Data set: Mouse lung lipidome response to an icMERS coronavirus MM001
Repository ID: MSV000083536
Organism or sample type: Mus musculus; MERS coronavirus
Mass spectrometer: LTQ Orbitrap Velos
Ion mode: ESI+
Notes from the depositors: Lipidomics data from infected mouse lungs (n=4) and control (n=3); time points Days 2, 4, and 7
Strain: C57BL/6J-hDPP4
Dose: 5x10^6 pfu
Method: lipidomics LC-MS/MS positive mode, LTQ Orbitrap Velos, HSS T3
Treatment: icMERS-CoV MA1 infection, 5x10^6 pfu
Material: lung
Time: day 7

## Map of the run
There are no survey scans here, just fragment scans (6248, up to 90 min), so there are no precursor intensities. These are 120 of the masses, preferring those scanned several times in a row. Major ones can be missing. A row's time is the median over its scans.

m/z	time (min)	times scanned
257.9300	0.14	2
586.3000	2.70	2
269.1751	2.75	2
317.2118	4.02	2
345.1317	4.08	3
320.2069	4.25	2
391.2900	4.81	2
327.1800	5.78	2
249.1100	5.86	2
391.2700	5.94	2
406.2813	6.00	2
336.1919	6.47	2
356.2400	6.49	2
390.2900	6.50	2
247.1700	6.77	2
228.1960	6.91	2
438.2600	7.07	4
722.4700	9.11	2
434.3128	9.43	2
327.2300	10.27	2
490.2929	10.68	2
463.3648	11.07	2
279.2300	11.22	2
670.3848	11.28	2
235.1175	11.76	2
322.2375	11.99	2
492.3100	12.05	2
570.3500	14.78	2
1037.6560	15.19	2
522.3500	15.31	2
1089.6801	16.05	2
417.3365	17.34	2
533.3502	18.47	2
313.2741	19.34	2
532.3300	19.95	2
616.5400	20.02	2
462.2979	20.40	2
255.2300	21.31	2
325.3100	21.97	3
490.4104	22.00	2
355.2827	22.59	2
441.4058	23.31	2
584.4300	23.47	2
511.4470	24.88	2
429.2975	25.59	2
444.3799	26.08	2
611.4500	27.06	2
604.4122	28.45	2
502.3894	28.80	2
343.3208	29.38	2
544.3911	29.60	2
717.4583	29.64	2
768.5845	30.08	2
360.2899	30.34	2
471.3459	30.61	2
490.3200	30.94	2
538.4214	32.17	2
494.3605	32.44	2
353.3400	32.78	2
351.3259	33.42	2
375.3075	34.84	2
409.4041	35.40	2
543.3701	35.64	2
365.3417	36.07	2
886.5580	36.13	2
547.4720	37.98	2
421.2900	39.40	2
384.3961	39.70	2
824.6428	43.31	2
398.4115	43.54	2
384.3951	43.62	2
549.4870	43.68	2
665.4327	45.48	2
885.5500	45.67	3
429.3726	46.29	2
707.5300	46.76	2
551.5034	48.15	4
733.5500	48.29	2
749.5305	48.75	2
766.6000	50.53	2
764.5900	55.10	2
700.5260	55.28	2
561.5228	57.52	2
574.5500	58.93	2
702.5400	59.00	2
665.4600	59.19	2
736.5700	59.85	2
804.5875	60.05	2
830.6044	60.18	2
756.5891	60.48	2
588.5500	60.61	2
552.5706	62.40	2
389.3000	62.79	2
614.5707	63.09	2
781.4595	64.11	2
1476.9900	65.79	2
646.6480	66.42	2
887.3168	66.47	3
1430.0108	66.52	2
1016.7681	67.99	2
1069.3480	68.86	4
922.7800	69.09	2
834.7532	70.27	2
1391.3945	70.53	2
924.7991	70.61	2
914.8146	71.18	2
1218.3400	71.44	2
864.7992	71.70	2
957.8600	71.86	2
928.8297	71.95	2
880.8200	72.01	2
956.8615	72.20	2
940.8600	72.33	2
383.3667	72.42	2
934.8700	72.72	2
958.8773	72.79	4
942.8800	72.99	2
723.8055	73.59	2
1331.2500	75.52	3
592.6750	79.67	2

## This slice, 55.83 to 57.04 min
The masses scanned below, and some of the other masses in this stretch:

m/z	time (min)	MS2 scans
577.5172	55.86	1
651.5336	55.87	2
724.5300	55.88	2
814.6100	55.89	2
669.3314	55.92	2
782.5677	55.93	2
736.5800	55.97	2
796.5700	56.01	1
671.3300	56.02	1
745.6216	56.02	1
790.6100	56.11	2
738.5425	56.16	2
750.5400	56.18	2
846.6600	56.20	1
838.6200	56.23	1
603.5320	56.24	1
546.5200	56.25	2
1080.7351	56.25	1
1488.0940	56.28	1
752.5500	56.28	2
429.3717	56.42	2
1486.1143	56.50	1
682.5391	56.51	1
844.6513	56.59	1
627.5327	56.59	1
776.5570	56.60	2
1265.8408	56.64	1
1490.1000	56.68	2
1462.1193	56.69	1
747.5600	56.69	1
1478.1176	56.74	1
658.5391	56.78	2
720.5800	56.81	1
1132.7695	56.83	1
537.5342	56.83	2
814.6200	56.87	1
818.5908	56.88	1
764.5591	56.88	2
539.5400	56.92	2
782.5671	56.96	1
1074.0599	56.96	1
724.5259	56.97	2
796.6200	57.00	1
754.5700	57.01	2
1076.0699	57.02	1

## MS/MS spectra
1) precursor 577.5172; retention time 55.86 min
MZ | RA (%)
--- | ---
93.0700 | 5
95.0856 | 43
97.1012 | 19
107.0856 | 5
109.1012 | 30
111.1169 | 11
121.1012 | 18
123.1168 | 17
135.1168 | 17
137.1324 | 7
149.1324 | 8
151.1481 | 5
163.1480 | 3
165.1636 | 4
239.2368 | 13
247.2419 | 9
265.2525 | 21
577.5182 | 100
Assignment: Ion formula C37H69O4+; adduct and structure open. (p = 1.00). Likely class: Glycerolipids.
Assigned peaks:
  93.0700 C7H9+
  95.0856 C7H11+
  97.1012 C7H13+
  107.0856 C8H11+
  109.1012 C8H13+
  111.1169 C8H15+
  121.1012 C9H13+
  123.1168 C9H15+
  135.1168 C10H15+
  137.1324 C10H17+
  149.1324 C11H17+
  151.1481 C11H19+
  163.1480 C12H19+
  165.1636 C12H21+
  239.2368 C16H31O+
  247.2419 C18H31+
  265.2525 C18H33O+
  577.5182 precursor

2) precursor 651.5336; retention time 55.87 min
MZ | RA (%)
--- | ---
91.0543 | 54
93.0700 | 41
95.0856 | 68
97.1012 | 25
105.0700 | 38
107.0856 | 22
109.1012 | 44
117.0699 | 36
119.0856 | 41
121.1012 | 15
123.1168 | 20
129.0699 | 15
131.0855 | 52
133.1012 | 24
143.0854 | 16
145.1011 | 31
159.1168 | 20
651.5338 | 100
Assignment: Likely formula C43H72O5 ([M+H-H2O]+, ion C43H71O4+). (p = 0.95). Likely class: Glycerolipids.
Assigned peaks:
  91.0543 C7H7+
  93.0700 C7H9+
  95.0856 C7H11+
  97.1012 C7H13+
  105.0700 C8H9+
  107.0856 C8H11+
  109.1012 C8H13+
  117.0699 C9H9+
  119.0856 C9H11+
  121.1012 C9H13+
  123.1168 C9H15+
  129.0699 C10H9+
  131.0855 C10H11+
  133.1012 C10H13+
  143.0854 C11H11+
  145.1011 C11H13+
  159.1168 C12H15+
  651.5338 precursor

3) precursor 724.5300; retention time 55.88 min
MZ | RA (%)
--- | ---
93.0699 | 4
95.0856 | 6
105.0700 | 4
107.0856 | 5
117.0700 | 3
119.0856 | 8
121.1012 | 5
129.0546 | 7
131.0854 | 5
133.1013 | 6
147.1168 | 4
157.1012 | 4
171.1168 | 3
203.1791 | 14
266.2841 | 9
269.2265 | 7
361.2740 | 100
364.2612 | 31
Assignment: Ion formula C41H75NO7P+; adduct and structure open. (p = 1.00). Likely class: Glycerophospholipids.
Assigned peaks:
  95.0856 C7H11+
  105.0700 C8H9+
  107.0856 C8H11+
  119.0856 C9H11+
  121.1012 C9H13+
  129.0546 C6H9O3+
  131.0854 C10H11+
  133.1013 C10H13+
  157.1012 C12H13+
  203.1791 C15H23+
  266.2841 C18H36N+
  269.2265 C20H29+
  361.2740 C23H37O3+

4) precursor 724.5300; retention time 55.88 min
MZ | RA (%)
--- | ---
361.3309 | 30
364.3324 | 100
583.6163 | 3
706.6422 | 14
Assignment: Ion formula C41H75NO7P+; adduct and structure open. (p = 0.98). Likely class: Glycerophospholipids. This scan alone may not settle the call.
Assigned peaks:
  361.3309 C21H45O4+

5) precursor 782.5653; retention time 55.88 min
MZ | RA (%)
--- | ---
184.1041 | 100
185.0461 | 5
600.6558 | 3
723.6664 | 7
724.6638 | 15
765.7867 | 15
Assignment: Tentative composition C44H81NO8P+. This scan alone may not settle the call. Much of the strong signal is not assigned to this ion.

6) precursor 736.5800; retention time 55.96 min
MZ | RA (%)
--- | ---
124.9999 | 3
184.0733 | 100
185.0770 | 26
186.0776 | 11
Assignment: Tentatively the lipid PC O-32:0;O (C40H82NO8P, [M+H]+). (p = 0.83).
Assigned peaks:
  184.0733 C5H15NO4P+

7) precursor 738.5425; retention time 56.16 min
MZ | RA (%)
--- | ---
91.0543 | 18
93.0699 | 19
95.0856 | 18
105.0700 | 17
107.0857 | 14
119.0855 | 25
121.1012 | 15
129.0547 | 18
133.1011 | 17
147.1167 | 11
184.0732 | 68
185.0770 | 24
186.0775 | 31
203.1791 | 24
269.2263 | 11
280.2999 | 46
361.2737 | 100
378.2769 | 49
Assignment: Lipid: PC O-34:5 (C42H76NO7P, [M+H]+). Sum composition; the individual chains are not resolved.
Assigned peaks:
  91.0543 C7H7+
  93.0699 C7H9+
  95.0856 C7H11+
  105.0700 C8H9+
  107.0857 C8H11+
  119.0855 C9H11+
  121.1012 C9H13+
  129.0547 C6H9O3+
  133.1011 C10H13+
  147.1167 C11H15+
  184.0732 C5H15NO4P+
  186.0775 C8H12NO4+
  203.1791 C15H23+
  269.2263 C20H29+
  280.2999 C19H38N+
  361.2737 C23H37O3+

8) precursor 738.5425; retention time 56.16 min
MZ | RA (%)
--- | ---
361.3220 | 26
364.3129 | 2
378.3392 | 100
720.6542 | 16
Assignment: Ion formula C42H77NO7P+; adduct and structure open. (p = 0.98). Likely class: Glycerophospholipids. This scan alone may not settle the call.
Assigned peaks:
  378.3392 C24H44NO2+

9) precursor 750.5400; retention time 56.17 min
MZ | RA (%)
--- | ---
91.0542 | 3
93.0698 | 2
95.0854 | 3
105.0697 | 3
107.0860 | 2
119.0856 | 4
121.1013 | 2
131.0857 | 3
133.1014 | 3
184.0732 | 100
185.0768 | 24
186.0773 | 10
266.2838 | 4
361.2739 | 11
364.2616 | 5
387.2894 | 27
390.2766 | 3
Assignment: Ion formula C43H77NO7P+; adduct and structure open. (p = 0.95). Likely class: Glycerophospholipids.
Assigned peaks:
  184.0732 C5H15NO4P+
  266.2838 C18H36N+
  361.2739 C23H37O3+
  387.2894 C25H39O3+

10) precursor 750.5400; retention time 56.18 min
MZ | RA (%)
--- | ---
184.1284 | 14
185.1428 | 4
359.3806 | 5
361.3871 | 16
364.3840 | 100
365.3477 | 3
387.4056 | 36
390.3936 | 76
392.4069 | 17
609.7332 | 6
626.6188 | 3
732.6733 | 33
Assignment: Ion formula C43H77NO7P+; adduct and structure open. This scan alone may not settle the call. Much of the strong signal is not assigned to this ion.

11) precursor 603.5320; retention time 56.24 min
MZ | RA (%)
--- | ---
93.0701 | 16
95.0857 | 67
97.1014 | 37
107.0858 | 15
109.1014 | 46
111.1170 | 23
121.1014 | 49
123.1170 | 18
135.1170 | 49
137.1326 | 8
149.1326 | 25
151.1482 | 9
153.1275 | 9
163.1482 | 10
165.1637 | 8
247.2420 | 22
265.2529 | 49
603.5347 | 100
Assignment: Ion formula C39H71O4+; adduct and structure open. (p = 1.00). Likely class: Glycerolipids.
Assigned peaks:
  93.0701 C7H9+
  95.0857 C7H11+
  97.1014 C7H13+
  107.0858 C8H11+
  109.1014 C8H13+
  111.1170 C8H15+
  121.1014 C9H13+
  123.1170 C9H15+
  135.1170 C10H15+
  137.1326 C10H17+
  149.1326 C11H17+
  151.1482 C11H19+
  153.1275 C10H17O+
  163.1482 C12H19+
  165.1637 C12H21+
  247.2420 C18H31+
  265.2529 C18H33O+
  603.5347 precursor

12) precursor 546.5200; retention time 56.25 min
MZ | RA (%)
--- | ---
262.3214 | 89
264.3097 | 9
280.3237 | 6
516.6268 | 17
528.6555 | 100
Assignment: Ion formula C36H68NO2+; adduct and structure open. This scan alone may not settle the call. Much of the strong signal is not assigned to this ion.

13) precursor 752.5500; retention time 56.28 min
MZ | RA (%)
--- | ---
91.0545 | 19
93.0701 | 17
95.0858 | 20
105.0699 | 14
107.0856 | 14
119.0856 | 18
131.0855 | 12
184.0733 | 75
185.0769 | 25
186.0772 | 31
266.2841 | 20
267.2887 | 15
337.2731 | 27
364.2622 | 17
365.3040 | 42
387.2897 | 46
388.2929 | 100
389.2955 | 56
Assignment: Fragments with one fitting formula: 131.0855 C10H11+, 119.0856 C9H11+, 107.0856 C8H11+, 105.0699 C8H9+, 95.0858 C7H11+, 93.0701 C7H9+, 91.0545 C7H7+. Commonly read as 91.0545 (benzyl or tropylium), though other structures fit.

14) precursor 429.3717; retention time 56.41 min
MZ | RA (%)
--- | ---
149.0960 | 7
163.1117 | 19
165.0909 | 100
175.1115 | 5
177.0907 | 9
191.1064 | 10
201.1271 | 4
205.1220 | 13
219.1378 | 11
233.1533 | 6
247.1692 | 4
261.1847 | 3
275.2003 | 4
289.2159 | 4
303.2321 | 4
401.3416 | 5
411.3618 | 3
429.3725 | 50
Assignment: Ion formula C29H49O2+; adduct and structure open. (p = 0.93). Likely class: Prenol lipids.
Assigned peaks:
  149.0960 C10H13O+
  163.1117 C11H15O+
  165.0909 C10H13O2+
  175.1115 C12H15O+
  177.0907 C11H13O2+
  191.1064 C12H15O2+
  205.1220 C13H17O2+
  219.1378 C14H19O2+
  233.1533 C15H21O2+
  247.1692 C16H23O2+
  289.2159 C19H29O2+
  303.2321 C20H31O2+
  401.3416 C27H45O2+ (C2H4 lost)
  429.3725 precursor

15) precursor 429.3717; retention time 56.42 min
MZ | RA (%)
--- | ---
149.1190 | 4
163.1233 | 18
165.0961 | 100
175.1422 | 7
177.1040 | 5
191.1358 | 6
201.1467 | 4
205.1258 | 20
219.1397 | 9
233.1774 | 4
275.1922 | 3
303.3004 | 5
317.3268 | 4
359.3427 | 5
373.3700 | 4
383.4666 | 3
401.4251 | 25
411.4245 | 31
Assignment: Tentative composition C29H49O2+. Much of the strong signal is not assigned to this ion.

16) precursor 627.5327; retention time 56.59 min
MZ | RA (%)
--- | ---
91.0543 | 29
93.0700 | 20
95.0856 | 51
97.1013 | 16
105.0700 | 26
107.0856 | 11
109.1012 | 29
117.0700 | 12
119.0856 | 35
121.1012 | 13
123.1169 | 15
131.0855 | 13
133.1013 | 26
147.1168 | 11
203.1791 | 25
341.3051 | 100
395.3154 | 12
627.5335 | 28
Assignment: Likely formula C41H72O5 ([M+H-H2O]+, ion C41H71O4+). (p = 0.95). Likely class: Glycerolipids.
Assigned peaks:
  91.0543 C7H7+
  93.0700 C7H9+
  95.0856 C7H11+
  97.1013 C7H13+
  105.0700 C8H9+
  107.0856 C8H11+
  109.1012 C8H13+
  117.0700 C9H9+
  119.0856 C9H11+
  121.1012 C9H13+
  123.1169 C9H15+
  131.0855 C10H11+
  133.1013 C10H13+
  147.1168 C11H15+
  203.1791 C15H23+
  341.3051 C21H41O3+
  395.3154 C24H43O4+
  627.5335 precursor

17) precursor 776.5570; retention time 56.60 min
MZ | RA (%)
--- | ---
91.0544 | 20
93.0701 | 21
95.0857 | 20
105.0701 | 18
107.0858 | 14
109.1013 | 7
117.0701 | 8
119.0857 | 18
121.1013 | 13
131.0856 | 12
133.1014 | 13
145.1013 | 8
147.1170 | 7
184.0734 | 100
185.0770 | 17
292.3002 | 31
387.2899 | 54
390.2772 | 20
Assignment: Ion formula C45H79NO7P+; adduct and structure open. (p = 1.00). Likely class: Glycerophospholipids.
Assigned peaks:
  91.0544 C7H7+
  93.0701 C7H9+
  95.0857 C7H11+
  105.0701 C8H9+
  107.0858 C8H11+
  109.1013 C8H13+
  117.0701 C9H9+
  119.0857 C9H11+
  121.1013 C9H13+
  131.0856 C10H11+
  133.1014 C10H13+
  145.1013 C11H13+
  147.1170 C11H15+
  184.0734 C5H15NO4P+
  292.3002 C20H38N+
  387.2899 C25H39O3+

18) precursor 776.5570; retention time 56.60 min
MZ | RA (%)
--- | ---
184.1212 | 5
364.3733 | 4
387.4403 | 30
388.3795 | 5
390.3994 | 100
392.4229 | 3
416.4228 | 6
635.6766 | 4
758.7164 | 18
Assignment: Ion formula C45H79NO7P+; adduct and structure open. This scan alone may not settle the call. Much of the strong signal is not assigned to this ion.

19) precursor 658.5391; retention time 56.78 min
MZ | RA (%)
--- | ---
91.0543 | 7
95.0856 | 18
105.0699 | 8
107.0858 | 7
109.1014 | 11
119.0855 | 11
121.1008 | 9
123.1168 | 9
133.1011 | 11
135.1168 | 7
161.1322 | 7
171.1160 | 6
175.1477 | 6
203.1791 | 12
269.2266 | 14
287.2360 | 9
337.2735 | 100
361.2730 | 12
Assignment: Tentative composition C41H72NO5+.
Assigned peaks:
  91.0543 C7H7+
  95.0856 C7H11+
  105.0699 C8H9+
  107.0858 C8H11+
  109.1014 C8H13+
  119.0855 C9H11+
  121.1008 C9H13+
  123.1168 C9H15+
  133.1011 C10H13+
  135.1168 C10H15+
  161.1322 C12H17+
  171.1160 C13H15+
  175.1477 C13H19+
  203.1791 C15H23+
  269.2266 C20H29+
  287.2360 C20H31O+
  337.2735 C21H37O3+
  361.2730 C23H37O3+

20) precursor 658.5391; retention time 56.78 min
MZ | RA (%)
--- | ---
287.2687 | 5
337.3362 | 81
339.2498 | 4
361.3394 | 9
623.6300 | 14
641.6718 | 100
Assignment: Ion formula C41H72NO5+; adduct and structure open. This scan alone may not settle the call. Much of the strong signal is not assigned to this ion.

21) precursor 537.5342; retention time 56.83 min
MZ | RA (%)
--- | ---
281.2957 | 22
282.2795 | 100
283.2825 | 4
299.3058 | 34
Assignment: [M+H]+ of C34H68N2O2; a weak lead is N-[2-(hexadecanoylamino)ethyl]hexadecanamide, CCCCCCCCCCCCCCCC(=O)NCCNC(=O)CCCCCCCCCCCCCCC or something close to it. (p = 0.68). Likely class: Fatty Acyls.
Assigned peaks:
  281.2957 C18H37N2+
  282.2795 C18H36NO+
  299.3058 C18H39N2O+

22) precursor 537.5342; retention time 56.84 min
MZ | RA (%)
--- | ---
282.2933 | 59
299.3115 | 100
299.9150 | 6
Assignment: Tentative composition C34H69N2O2+. Much of the strong signal is not assigned to this ion.

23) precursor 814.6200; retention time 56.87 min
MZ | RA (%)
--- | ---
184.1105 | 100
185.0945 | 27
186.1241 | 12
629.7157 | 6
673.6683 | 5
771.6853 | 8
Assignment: Tentative composition C49H84NO8+. This scan alone may not settle the call. (p = 0.68)

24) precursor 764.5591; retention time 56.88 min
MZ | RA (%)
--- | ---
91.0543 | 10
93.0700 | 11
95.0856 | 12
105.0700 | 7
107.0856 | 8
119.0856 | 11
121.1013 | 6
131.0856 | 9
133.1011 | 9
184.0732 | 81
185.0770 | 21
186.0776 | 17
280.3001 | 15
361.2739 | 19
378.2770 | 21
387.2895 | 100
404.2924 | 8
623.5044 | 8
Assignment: ether phosphatidylcholine; PC O-36:6; C44H78NO7P; [M+H]+. Only the total of carbons and double bonds is known.
Assigned peaks:
  91.0543 C7H7+
  93.0700 C7H9+
  95.0856 C7H11+
  105.0700 C8H9+
  107.0856 C8H11+
  119.0856 C9H11+
  121.1013 C9H13+
  131.0856 C10H11+
  133.1011 C10H13+
  184.0732 C5H15NO4P+
  280.3001 C19H38N+
  361.2739 C23H37O3+
  387.2895 C25H39O3+

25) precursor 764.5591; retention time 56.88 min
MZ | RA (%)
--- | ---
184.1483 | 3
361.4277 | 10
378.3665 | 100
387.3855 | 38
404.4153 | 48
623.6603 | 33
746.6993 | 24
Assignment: Ion formula C44H79NO7P+; adduct and structure open. This scan alone may not settle the call. Much of the strong signal is not assigned to this ion.

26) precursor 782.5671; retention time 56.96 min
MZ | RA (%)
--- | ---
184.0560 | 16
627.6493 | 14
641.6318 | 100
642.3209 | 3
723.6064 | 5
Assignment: Tentative composition C44H81NO8P+. Much of the strong signal is not assigned to this ion.

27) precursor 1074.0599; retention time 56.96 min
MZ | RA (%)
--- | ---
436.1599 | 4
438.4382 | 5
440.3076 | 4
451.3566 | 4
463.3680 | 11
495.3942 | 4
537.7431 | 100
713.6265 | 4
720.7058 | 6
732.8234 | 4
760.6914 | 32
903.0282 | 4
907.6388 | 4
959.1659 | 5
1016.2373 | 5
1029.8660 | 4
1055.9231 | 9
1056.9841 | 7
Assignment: Tentative composition C68H137N4O4+. Another ion of the same compound would help confirm this. Much of the strong signal is not assigned to this ion.

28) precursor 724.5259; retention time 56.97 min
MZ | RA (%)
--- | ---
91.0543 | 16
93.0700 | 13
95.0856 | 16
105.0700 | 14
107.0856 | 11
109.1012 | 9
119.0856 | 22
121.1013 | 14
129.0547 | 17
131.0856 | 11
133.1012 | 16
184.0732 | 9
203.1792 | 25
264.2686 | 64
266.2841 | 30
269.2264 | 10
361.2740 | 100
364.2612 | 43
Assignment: Ion formula C41H75NO7P+; adduct and structure open. (p = 1.00). Likely class: Glycerophospholipids.
Assigned peaks:
  91.0543 C7H7+
  93.0700 C7H9+
  95.0856 C7H11+
  105.0700 C8H9+
  107.0856 C8H11+
  109.1012 C8H13+
  119.0856 C9H11+
  121.1013 C9H13+
  129.0547 C6H9O3+
  131.0856 C10H11+
  133.1012 C10H13+
  184.0732 C5H15NO4P+
  203.1792 C15H23+
  264.2686 C18H34N+
  266.2841 C18H36N+
  269.2264 C20H29+
  361.2740 C23H37O3+

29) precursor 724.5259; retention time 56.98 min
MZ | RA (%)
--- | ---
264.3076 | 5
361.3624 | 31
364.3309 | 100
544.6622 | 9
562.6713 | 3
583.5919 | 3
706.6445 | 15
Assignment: Ion formula C41H75NO7P+; adduct and structure open. This scan alone may not settle the call.

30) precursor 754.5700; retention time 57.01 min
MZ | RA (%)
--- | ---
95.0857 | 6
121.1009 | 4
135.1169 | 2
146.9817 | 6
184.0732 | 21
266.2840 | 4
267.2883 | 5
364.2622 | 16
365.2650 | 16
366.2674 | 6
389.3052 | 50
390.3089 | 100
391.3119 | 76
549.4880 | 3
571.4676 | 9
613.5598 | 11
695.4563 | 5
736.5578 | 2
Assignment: Fragments with one fitting formula: 95.0857 C7H11+. Tentative formulas, best first: C41H82NNaO7P+, score 0.42.

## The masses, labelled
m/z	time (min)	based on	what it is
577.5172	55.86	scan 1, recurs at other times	C37H69O4+ (perhaps background, or a peak's tail)
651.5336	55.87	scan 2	probably C43H72O5 [M+H-H2O]+
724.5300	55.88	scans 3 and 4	C41H75NO7P+
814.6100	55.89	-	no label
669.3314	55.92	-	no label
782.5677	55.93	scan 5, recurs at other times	tentatively C44H81NO8P+ (the spectrum may be mixed) (perhaps background, or a peak's tail)
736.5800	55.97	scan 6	tentatively PC O-32:0;O, C40H82NO8P [M+H]+
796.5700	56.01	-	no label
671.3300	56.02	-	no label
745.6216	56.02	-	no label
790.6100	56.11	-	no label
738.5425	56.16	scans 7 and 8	PC O-34:5, C42H76NO7P [M+H]+
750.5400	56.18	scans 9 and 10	C43H77NO7P+
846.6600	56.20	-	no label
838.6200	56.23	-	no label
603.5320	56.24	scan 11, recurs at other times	C39H71O4+ (perhaps background, or a peak's tail)
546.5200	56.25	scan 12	probably C36H68NO2+ (the spectrum may be mixed)
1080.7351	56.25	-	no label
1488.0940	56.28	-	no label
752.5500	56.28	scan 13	no label
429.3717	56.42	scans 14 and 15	C29H49O2+
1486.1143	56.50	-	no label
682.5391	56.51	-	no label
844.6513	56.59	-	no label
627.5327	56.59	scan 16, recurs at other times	probably C41H72O5 [M+H-H2O]+ (perhaps background, or a peak's tail)
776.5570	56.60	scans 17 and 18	C45H79NO7P+
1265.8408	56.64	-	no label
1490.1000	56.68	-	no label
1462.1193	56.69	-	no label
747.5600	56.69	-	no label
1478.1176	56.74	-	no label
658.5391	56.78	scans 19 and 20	tentatively C41H72NO5+
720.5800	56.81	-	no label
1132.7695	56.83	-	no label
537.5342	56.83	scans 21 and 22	tentatively N-[2-(hexadecanoylamino)ethyl]hexadecanamide or an isomer, C34H68N2O2 [M+H]+, usually a lab contaminant
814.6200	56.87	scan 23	tentatively C49H84NO8+
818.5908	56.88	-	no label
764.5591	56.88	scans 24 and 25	PC O-36:6, C44H78NO7P [M+H]+
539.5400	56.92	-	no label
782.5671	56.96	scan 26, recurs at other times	tentatively C44H81NO8P+ (the spectrum may be mixed) (perhaps background, or a peak's tail)
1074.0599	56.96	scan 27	tentatively C68H137N4O4+ (the spectrum may be mixed)
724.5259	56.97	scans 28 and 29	C41H75NO7P+
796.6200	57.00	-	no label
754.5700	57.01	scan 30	no label
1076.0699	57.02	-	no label